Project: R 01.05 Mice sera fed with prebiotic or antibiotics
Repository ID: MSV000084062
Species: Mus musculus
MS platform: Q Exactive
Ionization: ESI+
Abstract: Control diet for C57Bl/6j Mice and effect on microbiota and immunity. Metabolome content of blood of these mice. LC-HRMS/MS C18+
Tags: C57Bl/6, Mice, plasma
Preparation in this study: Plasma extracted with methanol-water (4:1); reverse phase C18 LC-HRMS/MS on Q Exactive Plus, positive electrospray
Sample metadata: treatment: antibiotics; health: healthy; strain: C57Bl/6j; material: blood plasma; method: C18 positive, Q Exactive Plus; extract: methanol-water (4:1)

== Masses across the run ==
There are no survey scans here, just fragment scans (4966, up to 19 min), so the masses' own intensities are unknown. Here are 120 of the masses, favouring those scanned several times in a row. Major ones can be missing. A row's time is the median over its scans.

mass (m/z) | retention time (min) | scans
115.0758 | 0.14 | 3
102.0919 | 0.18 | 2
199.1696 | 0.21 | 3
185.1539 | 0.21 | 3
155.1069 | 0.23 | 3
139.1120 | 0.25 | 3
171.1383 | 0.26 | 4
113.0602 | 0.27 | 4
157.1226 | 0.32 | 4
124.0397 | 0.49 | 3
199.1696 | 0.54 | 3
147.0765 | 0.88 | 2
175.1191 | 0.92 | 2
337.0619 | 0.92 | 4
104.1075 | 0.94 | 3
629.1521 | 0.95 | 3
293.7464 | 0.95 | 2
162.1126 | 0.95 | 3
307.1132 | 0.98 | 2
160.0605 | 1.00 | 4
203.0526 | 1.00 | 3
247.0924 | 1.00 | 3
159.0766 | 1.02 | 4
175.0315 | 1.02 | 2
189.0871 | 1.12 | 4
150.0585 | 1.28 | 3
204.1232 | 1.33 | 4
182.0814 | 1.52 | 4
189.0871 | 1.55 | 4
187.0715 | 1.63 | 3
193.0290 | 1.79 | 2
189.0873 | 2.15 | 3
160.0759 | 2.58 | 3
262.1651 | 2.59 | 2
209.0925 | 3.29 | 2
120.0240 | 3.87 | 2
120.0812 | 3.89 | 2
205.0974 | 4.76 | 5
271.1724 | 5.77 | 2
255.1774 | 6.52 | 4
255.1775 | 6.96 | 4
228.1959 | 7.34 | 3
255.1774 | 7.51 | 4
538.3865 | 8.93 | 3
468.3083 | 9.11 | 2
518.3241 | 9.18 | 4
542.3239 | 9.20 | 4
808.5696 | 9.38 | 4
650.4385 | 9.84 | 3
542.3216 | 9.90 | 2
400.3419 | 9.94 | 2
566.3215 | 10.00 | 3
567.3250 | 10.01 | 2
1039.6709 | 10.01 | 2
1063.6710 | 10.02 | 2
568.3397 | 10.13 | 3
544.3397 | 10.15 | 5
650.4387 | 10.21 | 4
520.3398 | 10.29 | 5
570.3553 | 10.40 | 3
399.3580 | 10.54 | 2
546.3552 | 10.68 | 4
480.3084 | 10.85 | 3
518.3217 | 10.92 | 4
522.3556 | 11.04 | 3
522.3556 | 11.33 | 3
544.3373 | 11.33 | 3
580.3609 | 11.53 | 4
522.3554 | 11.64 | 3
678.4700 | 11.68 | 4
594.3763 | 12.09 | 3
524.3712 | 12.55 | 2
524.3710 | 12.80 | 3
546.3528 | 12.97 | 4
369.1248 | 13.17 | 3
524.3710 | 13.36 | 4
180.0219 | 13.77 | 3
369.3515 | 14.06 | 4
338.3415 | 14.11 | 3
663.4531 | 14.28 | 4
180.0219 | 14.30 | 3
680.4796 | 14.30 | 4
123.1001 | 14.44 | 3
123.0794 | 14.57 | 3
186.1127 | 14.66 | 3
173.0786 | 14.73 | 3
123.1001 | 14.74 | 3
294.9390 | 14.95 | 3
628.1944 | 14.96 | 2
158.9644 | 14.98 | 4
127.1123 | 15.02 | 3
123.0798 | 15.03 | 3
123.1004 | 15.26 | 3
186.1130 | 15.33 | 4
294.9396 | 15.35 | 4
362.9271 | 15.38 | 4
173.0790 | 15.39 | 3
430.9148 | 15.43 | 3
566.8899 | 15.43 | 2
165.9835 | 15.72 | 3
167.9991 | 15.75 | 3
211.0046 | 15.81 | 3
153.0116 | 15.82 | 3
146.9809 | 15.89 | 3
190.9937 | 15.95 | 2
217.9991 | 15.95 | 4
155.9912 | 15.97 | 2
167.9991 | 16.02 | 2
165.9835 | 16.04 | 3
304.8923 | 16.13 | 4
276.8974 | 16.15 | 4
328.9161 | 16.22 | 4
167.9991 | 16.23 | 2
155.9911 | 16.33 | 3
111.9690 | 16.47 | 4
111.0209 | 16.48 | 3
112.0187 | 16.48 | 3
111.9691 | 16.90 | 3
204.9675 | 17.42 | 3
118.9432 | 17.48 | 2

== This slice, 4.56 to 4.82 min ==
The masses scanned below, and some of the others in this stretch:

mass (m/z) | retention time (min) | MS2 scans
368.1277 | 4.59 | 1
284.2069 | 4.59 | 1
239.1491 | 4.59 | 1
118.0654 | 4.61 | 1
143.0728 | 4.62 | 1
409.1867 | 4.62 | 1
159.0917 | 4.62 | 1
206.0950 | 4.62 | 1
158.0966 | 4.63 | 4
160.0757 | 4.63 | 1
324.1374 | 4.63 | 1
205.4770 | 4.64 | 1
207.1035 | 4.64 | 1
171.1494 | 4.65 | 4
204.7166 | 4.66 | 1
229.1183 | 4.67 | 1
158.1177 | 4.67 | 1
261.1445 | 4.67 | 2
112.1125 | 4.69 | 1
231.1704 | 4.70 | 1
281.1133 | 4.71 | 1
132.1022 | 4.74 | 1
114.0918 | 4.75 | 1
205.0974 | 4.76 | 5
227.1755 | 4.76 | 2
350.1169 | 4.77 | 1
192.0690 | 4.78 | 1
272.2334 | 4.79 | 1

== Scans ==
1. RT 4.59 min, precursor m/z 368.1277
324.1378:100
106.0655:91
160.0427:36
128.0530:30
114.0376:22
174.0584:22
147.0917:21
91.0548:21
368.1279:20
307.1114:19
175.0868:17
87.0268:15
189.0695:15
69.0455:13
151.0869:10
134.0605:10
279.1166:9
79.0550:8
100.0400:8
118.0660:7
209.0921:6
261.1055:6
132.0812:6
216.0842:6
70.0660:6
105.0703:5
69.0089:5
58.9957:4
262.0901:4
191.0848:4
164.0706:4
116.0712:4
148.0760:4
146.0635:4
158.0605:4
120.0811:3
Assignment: Tentatively CC1(C)SC(C(NC(=O)C(N)c2ccccc2)C(=O)O)NC1C(=O)O or a related isomer (C16H21N3O5S, [M+H]+). (p = 0.58). Likely class: Carboxylic acids and derivatives.
Annotated peaks:
  368.1279 C16H22N3O5S+ (precursor)
  324.1378 C15H22N3O3S+ (loss of CO2)
  307.1114 C15H19N2O3S+ (loss of CH3NO2)
  279.1166 C14H19N2O2S+ (loss of C2H3NO3)
  262.0901 C14H16NO2S+
  216.0842 C13H14NS+
  209.0921 C10H13N2O3+
  191.0848 C7H15N2O2S+
  189.0695 C7H13N2O2S+
  175.0868 C10H11N2O+
  174.0584 C7H12NO2S+
  164.0706 C9H10NO2+
  160.0427 C6H10NO2S+
  151.0869 C8H11N2O+
  147.0917 C9H11N2+
  134.0605 C8H8NO+
  132.0812 C9H10N+
  128.0530 C6H10NS+
  118.0660 C8H8N+
  114.0376 C5H8NS+
  106.0655 C7H8N+
  105.0703 C8H9+
  100.0400 C4H6NO2+
  91.0548 C7H7+
  87.0268 C4H7S+
  79.0550 C6H7+
  70.0660 C4H8N+
  69.0455 C3H5N2+
  69.0089 C2HN2O+
  58.9957 C2H3S+

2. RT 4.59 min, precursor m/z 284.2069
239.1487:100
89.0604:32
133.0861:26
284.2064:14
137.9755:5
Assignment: Composition C12H30NO6+; not identified further. A better scan would help confirm this.

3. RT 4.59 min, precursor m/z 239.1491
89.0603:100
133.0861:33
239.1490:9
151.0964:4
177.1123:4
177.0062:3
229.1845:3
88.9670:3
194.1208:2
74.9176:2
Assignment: [M+H]+ of C10H22O6, probably pentaethylene glycol, OCCOCCOCCOCCOCCO. (p = 0.89).
Candidates for C10H22O6 [M+H]+, with the chance of each:
  pentaethylene glycol, OCCOCCOCCOCCOCCO: 89%
  other: 11%
Annotated peaks:
  239.1490 C10H23O6+ (precursor)
  177.1123 C8H17O4+ (loss of C2H6O2)
  151.0964 C6H15O4+ (loss of C4H8O2)
  133.0861 C6H13O3+
  89.0603 C4H9O2+

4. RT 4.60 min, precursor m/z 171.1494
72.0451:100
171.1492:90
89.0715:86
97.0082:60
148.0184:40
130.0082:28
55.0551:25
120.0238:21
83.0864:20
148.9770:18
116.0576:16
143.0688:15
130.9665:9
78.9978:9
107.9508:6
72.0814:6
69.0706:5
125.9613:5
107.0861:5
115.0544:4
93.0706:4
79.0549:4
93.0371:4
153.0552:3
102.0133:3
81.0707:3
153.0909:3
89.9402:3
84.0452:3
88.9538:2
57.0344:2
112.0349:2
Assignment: Ion C9H19N2O+, likely [M+H]+ of C9H18N2O; structure open. (p = 0.77).
Candidates for C9H18N2O [M+H]+, with the chance of each:
  3-Cyclohexyl-1,1-dimethylurea, CN(C)C(=O)NC1CCCCC1: 42%
  other: 58%
Annotated peaks:
  171.1492 C9H19N2O+ (precursor)
  107.0861 C8H11+
  89.0715 C3H9N2O+ (loss of C6H10)
  83.0864 C6H11+ (loss of C3H8N2O)
  72.0814 C4H10N+ (loss of C5H9NO)
  72.0451 C3H6NO+ (loss of C6H13N)
  69.0706 C5H9+
  55.0551 C4H7+

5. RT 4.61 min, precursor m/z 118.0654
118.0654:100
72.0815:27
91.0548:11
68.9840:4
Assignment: Composition C8H8N+; not identified further. A better scan would help confirm this.

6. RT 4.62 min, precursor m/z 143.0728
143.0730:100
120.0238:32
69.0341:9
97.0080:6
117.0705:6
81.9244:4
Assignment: Not annotated.

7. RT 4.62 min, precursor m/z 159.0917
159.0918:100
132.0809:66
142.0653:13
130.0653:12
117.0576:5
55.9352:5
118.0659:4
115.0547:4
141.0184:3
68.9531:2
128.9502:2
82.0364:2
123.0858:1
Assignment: Ion C10H11N2+, likely [M+H]+ of C10H10N2; structure open. (p = 0.81).
Candidates for C10H10N2 [M+H]+, with the chance of each:
  1,2,3,4-tetrahydropyrrolo[2,3-b]indole, c1ccc2c3c([nH]c2c1)NCC3: 15%
  other: 85%
Annotated peaks:
  159.0918 C10H11N2+ (precursor)
  142.0653 C10H8N+ (loss of NH3)
  132.0809 C9H10N+ (loss of HCN)
  130.0653 C9H8N+ (loss of CH3N)
  118.0659 C8H8N+ (loss of C2H3N)
  115.0547 C9H7+ (loss of CH4N2)

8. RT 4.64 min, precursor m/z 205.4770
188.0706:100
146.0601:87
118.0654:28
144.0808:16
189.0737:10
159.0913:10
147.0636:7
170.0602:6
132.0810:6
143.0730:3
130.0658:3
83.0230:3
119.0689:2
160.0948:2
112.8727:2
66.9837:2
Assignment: Unassigned.

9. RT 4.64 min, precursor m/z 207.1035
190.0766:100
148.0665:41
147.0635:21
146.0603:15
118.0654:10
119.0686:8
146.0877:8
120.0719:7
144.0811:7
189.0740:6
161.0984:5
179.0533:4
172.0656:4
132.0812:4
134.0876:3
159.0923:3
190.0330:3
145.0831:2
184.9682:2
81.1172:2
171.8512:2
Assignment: Ion formula probably C11H13N2O2+. The selected precursor is its M+2 isotope peak.

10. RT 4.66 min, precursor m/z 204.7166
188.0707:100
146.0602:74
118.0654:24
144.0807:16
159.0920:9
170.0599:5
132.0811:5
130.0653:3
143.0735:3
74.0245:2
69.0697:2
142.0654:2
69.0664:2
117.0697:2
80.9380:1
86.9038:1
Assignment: Unassigned.

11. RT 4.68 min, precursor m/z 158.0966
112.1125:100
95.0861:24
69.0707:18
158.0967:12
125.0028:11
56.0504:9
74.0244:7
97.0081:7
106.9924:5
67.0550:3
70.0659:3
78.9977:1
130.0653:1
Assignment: Ion formula probably C11H12N+. Possibly formed in the source. Some main peaks are unassigned, so the spectrum may be mixed.

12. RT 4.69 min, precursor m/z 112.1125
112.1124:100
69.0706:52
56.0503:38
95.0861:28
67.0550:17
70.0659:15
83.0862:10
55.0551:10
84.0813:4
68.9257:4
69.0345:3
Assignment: Ion C7H14N+, likely [M+H]+ of C7H13N; structure open. (p = 0.82).
Annotated peaks:
  112.1124 C7H14N+ (precursor)
  95.0861 C7H11+ (loss of NH3)
  84.0813 C5H10N+ (loss of C2H4)
  83.0862 C6H11+ (loss of CH3N)
  70.0659 C4H8N+ (loss of C3H6)
  69.0706 C5H9+ (loss of C2H5N)
  67.0550 C5H7+ (loss of C2H7N)
  56.0503 C3H6N+ (loss of C4H8)
  55.0551 C4H7+ (loss of C3H7N)

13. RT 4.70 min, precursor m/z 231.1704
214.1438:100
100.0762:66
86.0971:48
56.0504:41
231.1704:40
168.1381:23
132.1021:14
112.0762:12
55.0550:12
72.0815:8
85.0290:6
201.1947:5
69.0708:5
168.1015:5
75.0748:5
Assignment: Tentatively 2-(5-aminopentanoylamino)-4-methylpentanoic acid, CC(C)CC(NC(=O)CCCCN)C(=O)O or a related isomer (C11H22N2O3, [M+H]+). (p = 0.56). Likely class: Carboxylic acids and derivatives.
Annotated peaks:
  231.1704 C11H23N2O3+ (precursor)
  214.1438 C11H20NO3+ (loss of NH3)
  168.1381 C10H18NO+ (loss of CH5NO2)
  132.1021 C6H14NO2+ (loss of C5H9NO)
  112.0762 C6H10NO+
  100.0762 C5H10NO+
  86.0971 C5H12N+
  85.0290 C4H5O2+
  72.0815 C4H10N+
  69.0708 C5H9+
  56.0504 C3H6N+
  55.0550 C4H7+

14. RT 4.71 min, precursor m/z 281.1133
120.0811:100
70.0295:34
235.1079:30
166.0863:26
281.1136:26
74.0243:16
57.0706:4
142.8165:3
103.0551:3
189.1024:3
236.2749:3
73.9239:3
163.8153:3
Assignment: [M+H]+ of C13H16N2O5; best candidate, uncertain: beta-aspartyl-phenylalanine, NC(CC(=O)NC(Cc1ccccc1)C(=O)O)C(=O)O. (p = 0.61).
Candidates for C13H16N2O5 [M+H]+, with the chance of each:
  beta-aspartyl-phenylalanine, NC(CC(=O)NC(Cc1ccccc1)C(=O)O)C(=O)O: 61%
  Asp-Phe, NC(CC(=O)O)C(=O)NC(Cc1ccccc1)C(=O)O: 5%
  other: 34%
Annotated peaks:
  281.1136 C13H17N2O5+ (precursor)
  235.1079 C12H15N2O3+ (loss of CH2O2)
  166.0863 C9H12NO2+
  120.0811 C8H10N+
  74.0243 C2H4NO2+
  70.0295 C3H4NO+

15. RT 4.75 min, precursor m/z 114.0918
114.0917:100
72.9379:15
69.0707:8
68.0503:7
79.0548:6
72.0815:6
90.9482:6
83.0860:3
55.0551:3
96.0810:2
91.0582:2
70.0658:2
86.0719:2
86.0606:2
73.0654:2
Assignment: Ion C6H12NO+, likely [M+H]+ of C6H11NO; structure open. (p = 0.74).
Candidates, with the chance of each:
  Caprolactam, OC1=NCCCCC1 as [M+H]+: 33%
  Aminocaproic acid, NCCCCCC(=O)O as [M+H-H2O]+: 4%
  other: 63%
Annotated peaks:
  114.0917 C6H12NO+ (precursor)
  96.0810 C6H10N+ (loss of H2O)
  86.0606 C4H8NO+ (loss of C2H4)
  79.0548 C6H7+ (loss of H2O + NH3)
  73.0654 C4H9O+ (loss of C2H3N)
  72.0815 C4H10N+ (loss of C2H2O)
  70.0658 C4H8N+ (loss of C2H4O)
  69.0707 C5H9+ (loss of CH3NO)
  68.0503 C4H6N+ (loss of C2H6O)
  55.0551 C4H7+ (loss of C2H5NO)

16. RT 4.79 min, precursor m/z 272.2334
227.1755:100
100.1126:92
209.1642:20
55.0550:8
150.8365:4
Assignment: Mass differences fit C2H7N to 227.1755. Candidate ion formulas, none certain: C14H30N3O2+, score 0.53. Top candidate: [M+H]+ of C14H29N3O2. Under C14H30N3O2+: peaks explained: 227.1755 C12H23N2O2+, 100.1126 C6H14N+, 55.0550 C4H7+.

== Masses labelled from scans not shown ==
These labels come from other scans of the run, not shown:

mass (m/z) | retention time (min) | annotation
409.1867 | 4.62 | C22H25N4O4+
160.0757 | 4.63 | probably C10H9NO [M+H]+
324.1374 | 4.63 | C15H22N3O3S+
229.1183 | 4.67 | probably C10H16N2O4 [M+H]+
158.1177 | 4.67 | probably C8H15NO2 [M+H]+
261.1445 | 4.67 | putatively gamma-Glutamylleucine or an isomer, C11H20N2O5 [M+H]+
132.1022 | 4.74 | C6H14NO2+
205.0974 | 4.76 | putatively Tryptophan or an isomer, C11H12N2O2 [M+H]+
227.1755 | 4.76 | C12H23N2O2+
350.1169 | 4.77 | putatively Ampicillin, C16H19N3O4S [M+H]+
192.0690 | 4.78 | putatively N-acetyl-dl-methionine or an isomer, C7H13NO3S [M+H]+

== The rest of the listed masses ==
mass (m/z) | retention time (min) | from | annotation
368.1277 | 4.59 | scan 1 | tentatively CC1(C)SC(C(NC(=O)C(N)c2ccccc2)C(=O)O)NC1C(=O)O or an isomer, C16H21N3O5S [M+H]+
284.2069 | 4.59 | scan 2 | probably C12H30NO6+
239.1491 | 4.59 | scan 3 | likely pentaethylene glycol, C10H22O6 [M+H]+, usually a lab contaminant
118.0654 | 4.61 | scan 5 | probably C8H8N+
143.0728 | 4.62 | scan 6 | unknown
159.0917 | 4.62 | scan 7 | probably C10H10N2 [M+H]+
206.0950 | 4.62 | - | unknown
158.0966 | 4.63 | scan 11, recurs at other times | tentatively C11H12N+ (the spectrum may be mixed) (perhaps background, or a peak's tail)
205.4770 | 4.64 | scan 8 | unknown
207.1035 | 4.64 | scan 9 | perhaps an isotope peak of C11H13N2O2+
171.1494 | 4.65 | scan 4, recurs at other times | probably C9H18N2O [M+H]+ (perhaps background, or a peak's tail)
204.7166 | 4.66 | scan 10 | unknown
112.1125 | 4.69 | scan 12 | probably C7H13N [M+H]+
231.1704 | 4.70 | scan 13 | tentatively 2-(5-aminopentanoylamino)-4-methylpentanoic acid or an isomer, C11H22N2O3 [M+H]+
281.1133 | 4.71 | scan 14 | tentatively beta-aspartyl-phenylalanine, C13H16N2O5 [M+H]+
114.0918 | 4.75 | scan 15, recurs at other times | probably C6H11NO [M+H]+ (perhaps background, or a peak's tail)
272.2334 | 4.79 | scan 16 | unknown